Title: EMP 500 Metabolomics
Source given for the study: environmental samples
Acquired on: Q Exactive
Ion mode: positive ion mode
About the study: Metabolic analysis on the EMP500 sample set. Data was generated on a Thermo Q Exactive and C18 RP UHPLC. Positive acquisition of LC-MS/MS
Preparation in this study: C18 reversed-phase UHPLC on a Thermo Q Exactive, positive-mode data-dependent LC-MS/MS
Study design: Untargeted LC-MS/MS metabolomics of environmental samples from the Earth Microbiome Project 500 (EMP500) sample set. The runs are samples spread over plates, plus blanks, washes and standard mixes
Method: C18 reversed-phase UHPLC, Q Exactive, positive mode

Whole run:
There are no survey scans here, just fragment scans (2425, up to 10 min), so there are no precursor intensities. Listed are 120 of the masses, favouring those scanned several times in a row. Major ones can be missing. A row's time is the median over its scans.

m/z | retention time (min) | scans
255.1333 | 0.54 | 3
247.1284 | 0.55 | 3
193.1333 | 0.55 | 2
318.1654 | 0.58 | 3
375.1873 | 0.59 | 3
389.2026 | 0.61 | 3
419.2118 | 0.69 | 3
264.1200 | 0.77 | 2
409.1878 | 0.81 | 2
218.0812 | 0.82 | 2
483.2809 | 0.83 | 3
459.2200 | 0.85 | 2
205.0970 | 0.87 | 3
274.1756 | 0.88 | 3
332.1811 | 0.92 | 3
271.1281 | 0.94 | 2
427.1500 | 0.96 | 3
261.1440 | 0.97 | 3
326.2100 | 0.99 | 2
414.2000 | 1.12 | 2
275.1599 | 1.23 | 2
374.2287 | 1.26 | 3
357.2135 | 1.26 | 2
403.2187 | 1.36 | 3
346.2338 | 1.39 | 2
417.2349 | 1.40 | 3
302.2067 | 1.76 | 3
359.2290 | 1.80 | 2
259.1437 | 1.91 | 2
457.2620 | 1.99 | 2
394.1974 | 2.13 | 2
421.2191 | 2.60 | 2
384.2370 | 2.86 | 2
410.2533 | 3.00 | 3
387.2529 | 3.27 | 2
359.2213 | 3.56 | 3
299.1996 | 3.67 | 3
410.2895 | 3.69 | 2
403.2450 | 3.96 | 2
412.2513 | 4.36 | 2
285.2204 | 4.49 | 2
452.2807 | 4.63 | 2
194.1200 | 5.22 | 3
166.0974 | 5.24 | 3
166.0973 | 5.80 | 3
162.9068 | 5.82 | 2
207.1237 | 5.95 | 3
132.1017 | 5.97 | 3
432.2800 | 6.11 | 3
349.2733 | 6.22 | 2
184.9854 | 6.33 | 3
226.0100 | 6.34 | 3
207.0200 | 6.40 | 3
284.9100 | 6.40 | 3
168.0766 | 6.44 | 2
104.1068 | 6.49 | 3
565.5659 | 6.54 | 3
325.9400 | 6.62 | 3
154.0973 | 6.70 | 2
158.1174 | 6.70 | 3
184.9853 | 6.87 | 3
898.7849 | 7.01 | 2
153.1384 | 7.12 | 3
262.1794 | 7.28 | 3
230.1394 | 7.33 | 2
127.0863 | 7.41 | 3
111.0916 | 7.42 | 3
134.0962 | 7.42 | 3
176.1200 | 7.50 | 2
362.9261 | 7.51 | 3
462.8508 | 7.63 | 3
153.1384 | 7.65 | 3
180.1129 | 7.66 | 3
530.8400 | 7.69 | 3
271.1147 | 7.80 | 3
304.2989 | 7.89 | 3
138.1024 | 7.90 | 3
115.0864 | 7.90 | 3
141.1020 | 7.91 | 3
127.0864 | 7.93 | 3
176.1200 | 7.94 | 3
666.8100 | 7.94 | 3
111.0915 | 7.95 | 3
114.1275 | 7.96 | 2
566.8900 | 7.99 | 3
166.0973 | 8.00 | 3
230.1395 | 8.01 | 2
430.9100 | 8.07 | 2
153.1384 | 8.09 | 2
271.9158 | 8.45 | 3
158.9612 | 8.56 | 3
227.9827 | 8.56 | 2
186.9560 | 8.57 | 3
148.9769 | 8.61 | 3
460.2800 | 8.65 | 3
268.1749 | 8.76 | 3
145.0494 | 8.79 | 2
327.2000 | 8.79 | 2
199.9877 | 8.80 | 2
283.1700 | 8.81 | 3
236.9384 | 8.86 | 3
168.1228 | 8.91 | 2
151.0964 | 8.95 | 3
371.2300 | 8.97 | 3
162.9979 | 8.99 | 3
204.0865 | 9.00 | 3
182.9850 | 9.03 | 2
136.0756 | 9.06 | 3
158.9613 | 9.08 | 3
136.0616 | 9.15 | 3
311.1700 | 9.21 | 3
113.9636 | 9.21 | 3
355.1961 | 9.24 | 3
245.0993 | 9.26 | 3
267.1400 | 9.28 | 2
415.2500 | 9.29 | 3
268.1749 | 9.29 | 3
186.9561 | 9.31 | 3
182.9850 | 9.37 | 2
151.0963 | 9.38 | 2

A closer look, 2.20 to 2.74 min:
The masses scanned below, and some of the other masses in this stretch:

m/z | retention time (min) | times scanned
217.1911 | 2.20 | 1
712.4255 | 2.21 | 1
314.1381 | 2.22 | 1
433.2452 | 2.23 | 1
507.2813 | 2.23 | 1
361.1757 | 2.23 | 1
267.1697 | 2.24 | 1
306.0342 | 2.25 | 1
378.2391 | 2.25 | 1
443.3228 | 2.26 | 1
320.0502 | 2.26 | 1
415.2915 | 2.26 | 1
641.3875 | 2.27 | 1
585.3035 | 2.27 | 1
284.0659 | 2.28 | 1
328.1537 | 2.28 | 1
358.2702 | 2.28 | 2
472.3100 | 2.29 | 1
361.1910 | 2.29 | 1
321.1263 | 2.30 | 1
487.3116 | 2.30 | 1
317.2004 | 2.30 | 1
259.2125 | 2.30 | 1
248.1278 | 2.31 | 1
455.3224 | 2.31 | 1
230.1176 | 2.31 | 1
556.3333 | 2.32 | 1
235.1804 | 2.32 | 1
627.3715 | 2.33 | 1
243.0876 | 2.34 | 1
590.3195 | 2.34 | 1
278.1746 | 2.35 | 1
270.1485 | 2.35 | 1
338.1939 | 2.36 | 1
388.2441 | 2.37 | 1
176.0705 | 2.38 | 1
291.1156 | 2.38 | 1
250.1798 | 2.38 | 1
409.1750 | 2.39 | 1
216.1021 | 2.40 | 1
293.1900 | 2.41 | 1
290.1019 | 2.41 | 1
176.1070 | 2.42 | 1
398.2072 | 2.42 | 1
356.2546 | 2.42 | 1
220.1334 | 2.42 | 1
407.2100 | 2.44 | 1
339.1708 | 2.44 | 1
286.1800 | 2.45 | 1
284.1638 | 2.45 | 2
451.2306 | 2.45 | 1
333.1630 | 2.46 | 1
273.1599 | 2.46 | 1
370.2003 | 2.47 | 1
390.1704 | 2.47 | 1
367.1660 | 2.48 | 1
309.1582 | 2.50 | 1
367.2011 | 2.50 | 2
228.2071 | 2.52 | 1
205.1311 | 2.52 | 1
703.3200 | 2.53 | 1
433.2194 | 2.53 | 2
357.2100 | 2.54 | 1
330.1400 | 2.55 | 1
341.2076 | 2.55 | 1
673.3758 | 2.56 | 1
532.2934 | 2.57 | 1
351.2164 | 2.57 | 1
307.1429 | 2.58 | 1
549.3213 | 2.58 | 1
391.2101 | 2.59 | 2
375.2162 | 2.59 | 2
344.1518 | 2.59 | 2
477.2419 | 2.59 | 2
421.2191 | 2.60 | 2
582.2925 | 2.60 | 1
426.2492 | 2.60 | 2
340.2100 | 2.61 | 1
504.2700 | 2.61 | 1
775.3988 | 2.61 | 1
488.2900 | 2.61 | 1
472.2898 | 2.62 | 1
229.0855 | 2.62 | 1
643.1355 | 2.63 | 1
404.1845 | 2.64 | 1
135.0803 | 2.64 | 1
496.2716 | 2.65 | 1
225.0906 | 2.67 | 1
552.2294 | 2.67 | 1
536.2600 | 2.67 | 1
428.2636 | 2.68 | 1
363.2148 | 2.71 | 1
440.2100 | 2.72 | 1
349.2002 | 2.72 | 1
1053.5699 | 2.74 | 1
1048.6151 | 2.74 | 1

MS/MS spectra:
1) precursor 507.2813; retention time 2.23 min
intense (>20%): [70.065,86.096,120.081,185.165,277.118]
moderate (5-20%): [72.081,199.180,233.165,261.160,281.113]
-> Likely formula C25H38N4O7 ([M+H]+, ion C25H39N4O7+). Confidence 0.96.
Fragment ions: 281.113: C13H17N2O5+; 277.118: C14H17N2O4+; 261.160: C15H21N2O2+; 233.165: C14H21N2O+; 199.180: C11H23N2O+; 185.165: C10H21N2O+; 120.081: C8H10N+; 86.096: C5H12N+; 72.081: C4H10N+; 70.065: C4H8N+

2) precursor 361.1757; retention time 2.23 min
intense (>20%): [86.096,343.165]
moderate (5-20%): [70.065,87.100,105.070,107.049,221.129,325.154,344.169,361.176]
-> Best ion formula, uncertain: C19H25N2O5+. Confidence 0.80.
Fragment ions: 361.176: C19H25N2O5+ precursor; 343.165: C19H23N2O4+ loss of H2O; 325.154: C19H21N2O3+ loss of 2 H2O; 221.129: C12H17N2O2+; 107.049: C7H7O+; 105.070: C8H9+; 86.096: C5H12N+; 70.065: C4H8N+

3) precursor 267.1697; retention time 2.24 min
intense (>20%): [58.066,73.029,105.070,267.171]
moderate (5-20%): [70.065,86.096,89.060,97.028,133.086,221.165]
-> Best ion formula, uncertain: C14H23N2O3+. Confidence 0.86.
Fragment ions: 267.171: C14H23N2O3+ precursor; 221.165: C13H21N2O+ loss of CH2O2; 105.070: C8H9+; 97.028: C5H5O2+; 86.096: C5H12N+; 73.029: C3H5O2+; 70.065: C4H8N+; 58.066: C3H8N+

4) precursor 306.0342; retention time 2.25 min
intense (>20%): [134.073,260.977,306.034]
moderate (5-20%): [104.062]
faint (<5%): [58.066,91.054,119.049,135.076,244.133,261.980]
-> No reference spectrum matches. Formula candidates: C8H14NNaO8P+ 0.65; C15H13ClNO2S+ 0.31. Top candidate: [M+Na]+ of C8H14NO8P. Precursor loses C2H7N to 260.977.

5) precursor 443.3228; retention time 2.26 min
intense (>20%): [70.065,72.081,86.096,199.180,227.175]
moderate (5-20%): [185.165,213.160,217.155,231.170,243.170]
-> Likely formula C22H42N4O5 ([M+H]+, ion C22H43N4O5+). Confidence 0.97.
Fragment ions: 243.170: C12H23N2O3+; 231.170: C11H23N2O3+; 227.175: C12H23N2O2+; 217.155: C10H21N2O3+; 213.160: C11H21N2O2+; 199.180: C11H23N2O+; 185.165: C10H21N2O+; 86.096: C5H12N+; 72.081: C4H10N+; 70.065: C4H8N+

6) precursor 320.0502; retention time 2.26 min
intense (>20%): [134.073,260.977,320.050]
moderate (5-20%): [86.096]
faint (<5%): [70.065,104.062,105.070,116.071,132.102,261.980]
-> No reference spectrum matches. Formula candidates: C16H15ClNO2S+ 0.48; C9H16NNaO8P+ 0.46. Precursor loses C3H9N to 260.977. Small ions: 86.096 C5H12N+.

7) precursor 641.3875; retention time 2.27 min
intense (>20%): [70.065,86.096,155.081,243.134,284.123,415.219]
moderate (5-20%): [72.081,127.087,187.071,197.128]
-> Likely formula C30H52N6O9 ([M+H]+, ion C30H53N6O9+). Confidence 0.93.
Fragment ions: 415.219: C18H31N4O7+; 284.123: C12H18N3O5+; 243.134: C11H19N2O4+; 197.128: C10H17N2O2+; 187.071: C7H11N2O4+; 155.081: C7H11N2O2+; 127.087: C6H11N2O+; 86.096: C5H12N+; 72.081: C4H10N+; 70.065: C4H8N+

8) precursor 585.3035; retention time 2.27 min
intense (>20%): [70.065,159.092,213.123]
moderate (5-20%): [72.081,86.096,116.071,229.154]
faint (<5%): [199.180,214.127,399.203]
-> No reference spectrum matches. No formula scored well. Small ions: 159.092 C10H11N2+, 116.071 C5H10NO2+, 86.096 C5H12N+, 72.081 C4H10N+, 70.065 C4H8N+. Possible markers: 159.092 (tryptophan immonium), 86.096 (leucine or isoleucine immonium), 70.065 (proline immonium).

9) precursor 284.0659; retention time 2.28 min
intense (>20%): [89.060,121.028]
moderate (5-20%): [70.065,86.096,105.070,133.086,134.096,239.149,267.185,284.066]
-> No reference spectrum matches. Formula candidates: C14H10N3O4+ 0.28. Small ions: 133.086 C6H13O3+, 105.070 C8H9+, 89.060 C4H9O2+, 70.065 C4H8N+. Possible markers: 89.060 (polyethylene glycol unit).

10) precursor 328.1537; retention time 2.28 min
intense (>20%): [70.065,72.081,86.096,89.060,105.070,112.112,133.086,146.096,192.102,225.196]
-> Likely formula C19H21NO4 ([M+H]+, ion C19H22NO4+). Confidence 0.82.
Fragment ions: 192.102: C11H14NO2+; 146.096: C10H12N+; 112.112: C7H14N+; 105.070: C8H9+; 86.096: C5H12N+; 72.081: C4H10N+; 70.065: C4H8N+

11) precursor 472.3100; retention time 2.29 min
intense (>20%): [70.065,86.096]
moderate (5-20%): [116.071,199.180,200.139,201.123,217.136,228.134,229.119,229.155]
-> Best ion formula, uncertain: C22H42N5O6+. This scan alone may not settle the call. Confidence 0.67.
Fragment ions: 229.155: C11H21N2O3+; 229.119: C10H17N2O4+; 228.134: C10H18N3O3+; 201.123: C9H17N2O3+; 200.139: C9H18N3O2+; 199.180: C11H23N2O+; 116.071: C5H10NO2+; 86.096: C5H12N+; 70.065: C4H8N+

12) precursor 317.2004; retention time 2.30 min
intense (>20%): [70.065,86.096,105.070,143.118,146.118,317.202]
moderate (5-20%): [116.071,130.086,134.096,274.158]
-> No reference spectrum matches. Formula candidates: C14H29N4O2S+ 0.22. Small ions: 146.118 C7H16NO2+, 143.118 C7H15N2O+, 134.096 C9H12N+, 130.086 C6H12NO2+, 116.071 C5H10NO2+, 105.070 C8H9+, 86.096 C5H12N+, 70.065 C4H8N+. Possible markers: 86.096 (leucine or isoleucine immonium), 70.065 (proline immonium).

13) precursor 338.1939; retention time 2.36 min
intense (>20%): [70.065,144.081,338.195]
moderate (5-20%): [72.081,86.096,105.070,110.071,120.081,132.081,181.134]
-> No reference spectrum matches. Formula candidates: C14H24N7O3+ 0.19. Small ions: 144.081 C10H10N+, 132.081 C9H10N+, 120.081 C8H10N+, 110.071 C5H8N3+, 105.070 C8H9+, 86.096 C5H12N+, 72.081 C4H10N+, 70.065 C4H8N+. Possible markers: 120.081 (phenylalanine immonium), 110.071 (histidine immonium), 86.096 (leucine or isoleucine immonium).

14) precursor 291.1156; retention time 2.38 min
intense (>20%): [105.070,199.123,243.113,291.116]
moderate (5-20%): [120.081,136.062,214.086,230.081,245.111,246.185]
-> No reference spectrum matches. Formula candidates: C15H19N2O2S+ 0.80; C10H20ClN6S+ 0.08. Top candidate: [M+H]+ of C15H18N2O2S. Assuming C15H19N2O2S+: assigned ions: 245.111 C14H17N2S+, 243.113 C14H15N2O2+, 214.086 C13H12NO2+, 199.123 C13H15N2+, 120.081 C8H10N+, 105.070 C8H9+. Precursor loses CH2O2 to 245.111, CH4S to 243.113.

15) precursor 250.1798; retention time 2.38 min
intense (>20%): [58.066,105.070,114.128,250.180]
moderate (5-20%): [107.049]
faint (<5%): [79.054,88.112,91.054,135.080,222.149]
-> Likely formula C15H23NO2 ([M+H]+, ion C15H24NO2+). Confidence 0.89.
Fragment ions: 250.180: C15H24NO2+ precursor; 114.128: C7H16N+; 107.049: C7H7O+; 105.070: C8H9+; 91.054: C7H7+; 88.112: C5H14N+; 58.066: C3H8N+

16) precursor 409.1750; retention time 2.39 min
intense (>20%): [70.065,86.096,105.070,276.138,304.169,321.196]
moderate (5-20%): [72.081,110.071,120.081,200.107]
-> Best ion formula, uncertain: C23H25N2O5+. Confidence 0.54.
Fragment ions: 321.196: C21H25N2O+ loss of C2O4; 304.169: C21H22NO+; 276.138: C19H18NO+; 200.107: C13H14NO+; 120.081: C8H10N+; 105.070: C8H9+; 86.096: C5H12N+; 72.081: C4H10N+; 70.065: C4H8N+

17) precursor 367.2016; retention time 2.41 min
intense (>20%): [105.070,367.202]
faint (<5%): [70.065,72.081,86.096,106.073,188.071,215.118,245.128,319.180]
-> Composition C22H27N2O3+; not identified further. Confidence 0.99.
Fragment ions: 367.202: C22H27N2O3+ precursor; 319.180: C21H23N2O+ loss of CH4O2; 245.128: C14H17N2O2+; 215.118: C13H15N2O+; 105.070: C8H9+; 86.096: C5H12N+; 72.081: C4H10N+; 70.065: C4H8N+

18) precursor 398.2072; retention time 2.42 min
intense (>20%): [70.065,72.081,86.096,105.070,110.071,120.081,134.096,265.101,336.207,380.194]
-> Best ion formula, uncertain: C22H28N3O4+. This scan alone may not settle the call. Confidence 0.69.
Fragment ions: 336.207: C21H26N3O+ loss of CH2O3; 265.101: C21H13+; 134.096: C9H12N+; 120.081: C8H10N+; 110.071: C5H8N3+; 105.070: C8H9+; 86.096: C5H12N+; 72.081: C4H10N+; 70.065: C4H8N+

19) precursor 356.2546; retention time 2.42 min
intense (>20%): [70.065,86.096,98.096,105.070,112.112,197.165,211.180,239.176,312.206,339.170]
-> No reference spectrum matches. No formula scored well. Small ions: 112.112 C7H14N+, 105.070 C8H9+, 98.096 C6H12N+, 86.096 C5H12N+, 70.065 C4H8N+. Possible markers: 86.096 (leucine or isoleucine immonium), 70.065 (proline immonium).

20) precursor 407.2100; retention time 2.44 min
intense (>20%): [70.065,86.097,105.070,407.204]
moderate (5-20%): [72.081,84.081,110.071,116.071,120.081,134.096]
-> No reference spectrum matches. Formula candidates: C20H31N4O3S+ 0.57. Top candidate: [M+H]+ of C20H30N4O3S. Assuming C20H31N4O3S+: assigned product ions: 134.096 C9H12N+, 120.081 C8H10N+, 116.071 C5H10NO2+, 110.071 C5H8N3+, 105.070 C8H9+, 86.097 C5H12N+, 84.081 C5H10N+, 72.081 C4H10N+, 70.065 C4H8N+.

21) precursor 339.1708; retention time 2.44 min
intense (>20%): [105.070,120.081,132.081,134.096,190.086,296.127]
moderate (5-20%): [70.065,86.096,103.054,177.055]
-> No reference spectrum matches. Formula candidates: C20H23N2O3+ 0.17. Small ions: 134.096 C9H12N+, 132.081 C9H10N+, 120.081 C8H10N+, 105.070 C8H9+, 103.054 C8H7+, 86.096 C5H12N+, 70.065 C4H8N+. Possible markers: 120.081 (phenylalanine immonium), 86.096 (leucine or isoleucine immonium), 70.065 (proline immonium).

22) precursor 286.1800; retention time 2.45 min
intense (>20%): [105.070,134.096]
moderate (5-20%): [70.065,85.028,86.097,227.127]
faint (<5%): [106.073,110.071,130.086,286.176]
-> Best ion formula, uncertain: C18H24NO2+. Possibly formed in the source. Confidence 0.76.
Fragment ions: 134.096: C9H12N+; 105.070: C8H9+; 86.097: C5H12N+; 85.028: C4H5O2+; 70.065: C4H8N+

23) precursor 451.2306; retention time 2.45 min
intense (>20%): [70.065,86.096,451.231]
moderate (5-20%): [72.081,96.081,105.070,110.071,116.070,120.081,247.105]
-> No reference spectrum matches. Formula candidates: C23H32N4NaO4+ 0.12. Small ions: 120.081 C8H10N+, 116.070 C5H10NO2+, 110.071 C5H8N3+, 105.070 C8H9+, 96.081 C6H10N+, 86.096 C5H12N+, 72.081 C4H10N+, 70.065 C4H8N+. Possible markers: 120.081 (phenylalanine immonium), 110.071 (histidine immonium), 86.096 (leucine or isoleucine immonium).

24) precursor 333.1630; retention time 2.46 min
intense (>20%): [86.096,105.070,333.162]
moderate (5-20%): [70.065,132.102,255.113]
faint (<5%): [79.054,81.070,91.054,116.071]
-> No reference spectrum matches. Formula candidates: C18H25N2O2S+ 0.55. Top candidate: [M+H]+ of C18H24N2O2S. Assuming C18H25N2O2S+: peaks explained: 255.113 C15H15N2O2+, 132.102 C6H14NO2+, 116.071 C5H10NO2+, 105.070 C8H9+, 91.054 C7H7+, 86.096 C5H12N+, 81.070 C6H9+, 79.054 C6H7+, 70.065 C4H8N+.

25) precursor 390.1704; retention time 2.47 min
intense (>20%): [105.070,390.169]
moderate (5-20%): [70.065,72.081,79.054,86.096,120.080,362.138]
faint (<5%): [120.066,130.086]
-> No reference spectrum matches. Formula candidates: C24H24NO4+ 0.26. Small ions: 120.080 C8H10N+, 105.070 C8H9+, 86.096 C5H12N+, 79.054 C6H7+, 72.081 C4H10N+, 70.065 C4H8N+. Possible markers: 86.096 (leucine or isoleucine immonium).

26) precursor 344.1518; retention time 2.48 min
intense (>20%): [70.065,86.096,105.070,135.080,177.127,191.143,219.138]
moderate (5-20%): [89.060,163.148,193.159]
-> Composition C16H26NO5S+; not identified further. Confidence 0.92.
Fragment ions: 219.138: C14H19O2+; 193.159: C13H21O+; 191.143: C13H19O+; 177.127: C12H17O+; 163.148: C12H19+; 135.080: C9H11O+; 105.070: C8H9+; 89.060: C4H9O2+; 86.096: C5H12N+; 70.065: C4H8N+

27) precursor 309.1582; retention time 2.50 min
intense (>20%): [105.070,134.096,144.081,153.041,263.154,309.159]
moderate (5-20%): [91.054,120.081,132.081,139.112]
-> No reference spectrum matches. Formula candidates: C11H25N4O4S+ 0.11. Precursor loses CH2O2 to 263.154. Small ions: 144.081 C10H10N+, 139.112 C9H15O+, 134.096 C9H12N+, 132.081 C9H10N+, 120.081 C8H10N+, 105.070 C8H9+, 91.054 C7H7+. Possible markers: 120.081 (phenylalanine immonium), 91.054 (benzyl or tropylium).

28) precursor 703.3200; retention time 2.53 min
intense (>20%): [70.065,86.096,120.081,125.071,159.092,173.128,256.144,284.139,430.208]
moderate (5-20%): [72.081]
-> Likely NC(=O)CCC(NC(=O)C(Cc1c[nH]c2ccccc12)NC(=O)C1CCCN1C(=O)C(Cc1c[nH]c2ccccc12)NC(=O)C(N)CO)C(=O)O or a close isomer (C35H42N8O8, [M+H]+). Confidence 0.70.
Fragment ions: 430.208: C21H28N5O5+; 284.139: C16H18N3O2+; 256.144: C15H18N3O+; 173.128: C8H17N2O2+; 159.092: C10H11N2+; 125.071: C6H9N2O+; 120.081: C8H10N+; 86.096: C5H12N+; 72.081: C4H10N+; 70.065: C4H8N+

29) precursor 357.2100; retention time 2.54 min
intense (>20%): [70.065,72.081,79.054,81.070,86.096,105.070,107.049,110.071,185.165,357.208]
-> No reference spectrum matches. Formula candidates: C14H30N4NaO5+ 0.12. Small ions: 110.071 C5H8N3+, 107.049 C7H7O+, 105.070 C8H9+, 86.096 C5H12N+, 81.070 C6H9+, 79.054 C6H7+, 72.081 C4H10N+, 70.065 C4H8N+. Possible markers: 110.071 (histidine immonium), 86.096 (leucine or isoleucine immonium), 70.065 (proline immonium).

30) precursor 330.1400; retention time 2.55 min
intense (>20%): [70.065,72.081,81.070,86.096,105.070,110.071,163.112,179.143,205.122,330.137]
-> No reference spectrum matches. Formula candidates: C12H20N5O6+ 0.44. Small ions: 110.071 C5H8N3+, 105.070 C8H9+, 86.096 C5H12N+, 81.070 C6H9+, 72.081 C4H10N+, 70.065 C4H8N+. Possible markers: 110.071 (histidine immonium), 86.096 (leucine or isoleucine immonium), 70.065 (proline immonium).

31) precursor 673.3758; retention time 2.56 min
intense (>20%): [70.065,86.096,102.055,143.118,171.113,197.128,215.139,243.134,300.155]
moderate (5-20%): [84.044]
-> Best ion formula, uncertain: C30H53N6O11+. Confidence 0.69.
Fragment ions: 300.155: C13H22N3O5+; 243.134: C11H19N2O4+; 215.139: C10H19N2O3+; 197.128: C10H17N2O2+; 171.113: C8H15N2O2+; 143.118: C7H15N2O+; 102.055: C4H8NO2+; 86.096: C5H12N+; 84.044: C4H6NO+; 70.065: C4H8N+

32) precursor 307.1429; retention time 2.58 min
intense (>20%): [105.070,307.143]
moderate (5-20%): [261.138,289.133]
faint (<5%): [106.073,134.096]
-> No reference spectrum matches. Formula candidates: C19H19N2O2+ 0.89. Top candidate: [M+H]+ of C19H18N2O2. Assuming C19H19N2O2+: fragment formulas: 289.133 C19H17N2O+, 261.138 C18H17N2+, 105.070 C8H9+. Precursor loses CH2O2 to 261.138.

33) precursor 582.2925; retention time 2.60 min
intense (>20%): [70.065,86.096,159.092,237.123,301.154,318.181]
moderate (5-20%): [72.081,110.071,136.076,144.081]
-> Best ion formula, uncertain: C30H40N5O7+. Confidence 0.78.
Fragment ions: 318.181: C17H24N3O3+; 301.154: C17H21N2O3+; 237.123: C12H17N2O3+; 159.092: C10H11N2+; 144.081: C10H10N+; 136.076: C8H10NO+; 110.071: C5H8N3+; 86.096: C5H12N+; 72.081: C4H10N+; 70.065: C4H8N+

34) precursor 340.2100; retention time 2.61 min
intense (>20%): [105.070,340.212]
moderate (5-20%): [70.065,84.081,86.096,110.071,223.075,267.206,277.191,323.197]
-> Best ion formula, uncertain: C18H30NO5+. This scan alone may not settle the call. Confidence 0.76.
Fragment ions: 340.212: C18H30NO5+ precursor; 105.070: C8H9+; 86.096: C5H12N+; 84.081: C5H10N+; 70.065: C4H8N+

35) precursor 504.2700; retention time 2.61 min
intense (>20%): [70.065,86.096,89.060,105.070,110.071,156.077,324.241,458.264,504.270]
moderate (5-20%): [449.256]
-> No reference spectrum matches. Formula candidates: C26H38N3O7+ 0.72. Top candidate: [M+H]+ of C26H37N3O7. Assuming C26H38N3O7+: fragments: 458.264 C25H36N3O5+, 156.077 C6H10N3O2+, 110.071 C5H8N3+, 105.070 C8H9+, 86.096 C5H12N+, 70.065 C4H8N+. Precursor loses CH2O2 to 458.264.

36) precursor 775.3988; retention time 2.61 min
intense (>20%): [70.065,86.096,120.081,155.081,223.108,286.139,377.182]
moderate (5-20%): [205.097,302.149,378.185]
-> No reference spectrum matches. No formula scored well. Small ions: 155.081 C7H11N2O2+, 120.081 C8H10N+, 86.096 C5H12N+, 70.065 C4H8N+. Possible markers: 120.081 (phenylalanine immonium), 86.096 (leucine or isoleucine immonium), 70.065 (proline immonium).

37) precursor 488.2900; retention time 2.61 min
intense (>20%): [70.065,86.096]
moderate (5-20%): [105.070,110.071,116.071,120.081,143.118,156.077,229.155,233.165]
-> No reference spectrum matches. Formula candidates: C30H38N3O3+ 0.36. Small ions: 156.077 C6H10N3O2+, 143.118 C7H15N2O+, 120.081 C8H10N+, 116.071 C5H10NO2+, 110.071 C5H8N3+, 105.070 C8H9+, 86.096 C5H12N+, 70.065 C4H8N+. Possible markers: 120.081 (phenylalanine immonium), 86.096 (leucine or isoleucine immonium), 70.065 (proline immonium).

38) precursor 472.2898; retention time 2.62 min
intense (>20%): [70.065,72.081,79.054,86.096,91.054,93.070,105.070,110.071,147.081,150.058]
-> Best ion formula, uncertain: C24H42NO8+. Confidence 0.52.
Fragment ions: 147.081: C10H11O+; 105.070: C8H9+; 93.070: C7H9+; 91.054: C7H7+; 86.096: C5H12N+; 79.054: C6H7+; 72.081: C4H10N+; 70.065: C4H8N+

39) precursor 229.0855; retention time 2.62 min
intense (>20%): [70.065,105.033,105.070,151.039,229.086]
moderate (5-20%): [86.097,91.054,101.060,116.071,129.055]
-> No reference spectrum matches. No formula scored well. Precursor loses C6H6 to 151.039. Small ions: 129.055 C6H9O3+, 105.070 C8H9+, 101.060 C5H9O2+, 91.054 C7H7+, 86.097 C5H12N+, 70.065 C4H8N+. Possible markers: 70.065 (proline immonium).

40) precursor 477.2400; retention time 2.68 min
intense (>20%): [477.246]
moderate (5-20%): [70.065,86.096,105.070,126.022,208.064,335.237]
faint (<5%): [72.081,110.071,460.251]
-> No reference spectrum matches. Formula candidates: C25H37N2O5S+ 0.13. Small ions: 110.071 C5H8N3+, 105.070 C8H9+, 86.096 C5H12N+, 72.081 C4H10N+, 70.065 C4H8N+. Possible markers: 110.071 (histidine immonium), 86.096 (leucine or isoleucine immonium), 70.065 (proline immonium).

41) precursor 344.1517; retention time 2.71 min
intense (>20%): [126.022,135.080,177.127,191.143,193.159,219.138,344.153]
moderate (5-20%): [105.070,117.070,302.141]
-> Best ion formula, uncertain: C16H26NO5S+. Confidence 0.77.
Fragment ions: 344.153: C16H26NO5S+ precursor; 302.141: C14H24NO4S+ loss of C2H2O; 219.138: C14H19O2+; 193.159: C13H21O+; 191.143: C13H19O+; 177.127: C12H17O+; 135.080: C9H11O+; 126.022: C2H8NO3S+; 117.070: C9H9+; 105.070: C8H9+

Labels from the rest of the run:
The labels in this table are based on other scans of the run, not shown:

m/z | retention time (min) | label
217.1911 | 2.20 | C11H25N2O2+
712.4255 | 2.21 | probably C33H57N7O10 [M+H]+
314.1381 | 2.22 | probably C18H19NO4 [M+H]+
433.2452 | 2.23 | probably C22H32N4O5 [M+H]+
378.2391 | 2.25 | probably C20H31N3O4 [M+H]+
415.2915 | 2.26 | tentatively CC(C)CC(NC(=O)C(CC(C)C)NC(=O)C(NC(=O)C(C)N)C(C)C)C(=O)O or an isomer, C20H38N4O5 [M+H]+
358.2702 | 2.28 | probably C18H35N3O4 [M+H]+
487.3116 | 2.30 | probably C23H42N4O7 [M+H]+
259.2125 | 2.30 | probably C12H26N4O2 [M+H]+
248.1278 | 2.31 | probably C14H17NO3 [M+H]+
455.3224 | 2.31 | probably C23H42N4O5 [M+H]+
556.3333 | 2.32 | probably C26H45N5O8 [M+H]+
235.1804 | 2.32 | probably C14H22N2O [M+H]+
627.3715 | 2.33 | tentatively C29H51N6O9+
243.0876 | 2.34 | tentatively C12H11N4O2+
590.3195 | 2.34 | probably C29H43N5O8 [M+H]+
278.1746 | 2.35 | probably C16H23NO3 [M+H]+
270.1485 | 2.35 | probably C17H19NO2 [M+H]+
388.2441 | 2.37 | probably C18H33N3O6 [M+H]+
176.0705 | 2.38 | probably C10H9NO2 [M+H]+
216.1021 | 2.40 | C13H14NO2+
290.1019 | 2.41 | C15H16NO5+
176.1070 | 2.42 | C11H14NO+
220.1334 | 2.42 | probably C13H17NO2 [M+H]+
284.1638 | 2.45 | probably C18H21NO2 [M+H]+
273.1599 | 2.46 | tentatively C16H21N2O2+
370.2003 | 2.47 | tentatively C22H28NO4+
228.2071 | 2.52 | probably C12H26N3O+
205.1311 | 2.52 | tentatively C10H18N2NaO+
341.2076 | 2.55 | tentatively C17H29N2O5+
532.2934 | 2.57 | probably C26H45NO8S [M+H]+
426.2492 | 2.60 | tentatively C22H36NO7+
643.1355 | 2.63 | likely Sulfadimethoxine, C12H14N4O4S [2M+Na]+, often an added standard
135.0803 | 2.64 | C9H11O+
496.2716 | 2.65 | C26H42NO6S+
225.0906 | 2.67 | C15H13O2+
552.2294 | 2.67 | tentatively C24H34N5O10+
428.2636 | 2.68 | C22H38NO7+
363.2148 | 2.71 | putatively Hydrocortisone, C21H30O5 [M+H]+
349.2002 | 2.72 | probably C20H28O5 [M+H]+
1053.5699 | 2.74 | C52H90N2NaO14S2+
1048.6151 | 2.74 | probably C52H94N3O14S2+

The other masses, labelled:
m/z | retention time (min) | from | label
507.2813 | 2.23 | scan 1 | probably C25H38N4O7 [M+H]+
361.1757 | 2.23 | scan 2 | tentatively C19H25N2O5+
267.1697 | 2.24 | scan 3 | tentatively C14H23N2O3+
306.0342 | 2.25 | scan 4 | unlabelled
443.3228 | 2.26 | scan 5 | probably C22H42N4O5 [M+H]+
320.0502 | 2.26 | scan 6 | unlabelled
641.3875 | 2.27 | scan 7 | probably C30H52N6O9 [M+H]+
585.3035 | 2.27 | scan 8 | unlabelled
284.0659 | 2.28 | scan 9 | unlabelled
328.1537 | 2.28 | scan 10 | probably C19H21NO4 [M+H]+
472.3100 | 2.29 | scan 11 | tentatively C22H42N5O6+
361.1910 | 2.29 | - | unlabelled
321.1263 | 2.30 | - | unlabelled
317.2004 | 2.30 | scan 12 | unlabelled
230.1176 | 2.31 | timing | probably [M+H-H2O]+ of the molecule that gives 248.1278 (C14H17NO3)
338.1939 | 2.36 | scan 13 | unlabelled
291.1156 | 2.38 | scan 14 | unlabelled
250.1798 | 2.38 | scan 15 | probably C15H23NO2 [M+H]+
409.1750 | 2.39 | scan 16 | tentatively C23H25N2O5+
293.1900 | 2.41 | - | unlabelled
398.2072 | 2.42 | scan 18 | tentatively C22H28N3O4+
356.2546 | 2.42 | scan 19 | unlabelled
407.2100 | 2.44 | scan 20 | unlabelled
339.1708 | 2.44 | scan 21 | unlabelled
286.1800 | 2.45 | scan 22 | tentatively C18H24NO2+
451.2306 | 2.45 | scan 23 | unlabelled
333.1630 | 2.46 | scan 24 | unlabelled
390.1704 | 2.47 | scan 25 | unlabelled
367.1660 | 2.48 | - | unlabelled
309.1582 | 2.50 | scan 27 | unlabelled
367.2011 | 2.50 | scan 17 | C22H27N2O3+
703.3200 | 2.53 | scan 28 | likely NC(=O)CCC(NC(=O)C(Cc1c[nH]c2ccccc12)NC(=O)C1CCCN1C(=O)C(Cc1c[nH]c2ccccc12)NC(=O)C(N)CO)C(=O)O or an isomer, C35H42N8O8 [M+H]+
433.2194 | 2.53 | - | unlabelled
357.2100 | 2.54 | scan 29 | unlabelled
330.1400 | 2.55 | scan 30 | unlabelled
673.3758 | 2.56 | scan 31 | tentatively C30H53N6O11+
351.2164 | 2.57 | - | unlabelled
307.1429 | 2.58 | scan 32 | unlabelled
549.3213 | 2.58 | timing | probably [M+NH4]+ of the molecule that gives 532.2934 (C26H45NO8S)
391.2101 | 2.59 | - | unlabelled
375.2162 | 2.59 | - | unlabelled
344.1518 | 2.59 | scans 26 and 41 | C16H26NO5S+
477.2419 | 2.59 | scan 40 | unlabelled
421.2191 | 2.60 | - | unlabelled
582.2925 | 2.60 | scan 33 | tentatively C30H40N5O7+
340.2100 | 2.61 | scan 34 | tentatively C18H30NO5+
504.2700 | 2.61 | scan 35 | unlabelled
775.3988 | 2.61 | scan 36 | unlabelled
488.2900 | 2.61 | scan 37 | unlabelled
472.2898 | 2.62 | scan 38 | tentatively C24H42NO8+
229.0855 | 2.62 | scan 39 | unlabelled
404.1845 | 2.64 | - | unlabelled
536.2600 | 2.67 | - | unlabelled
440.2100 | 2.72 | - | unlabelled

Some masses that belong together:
- At 2.31 min, 2 masses probably come from one molecule, C14H17NO3: 248.1278 [M+H]+ and 230.1176 [M+H-H2O]+.
- At 2.57 min, 2 masses probably come from one molecule, C26H45NO8S: 532.2934 [M+H]+ and 549.3213 [M+NH4]+.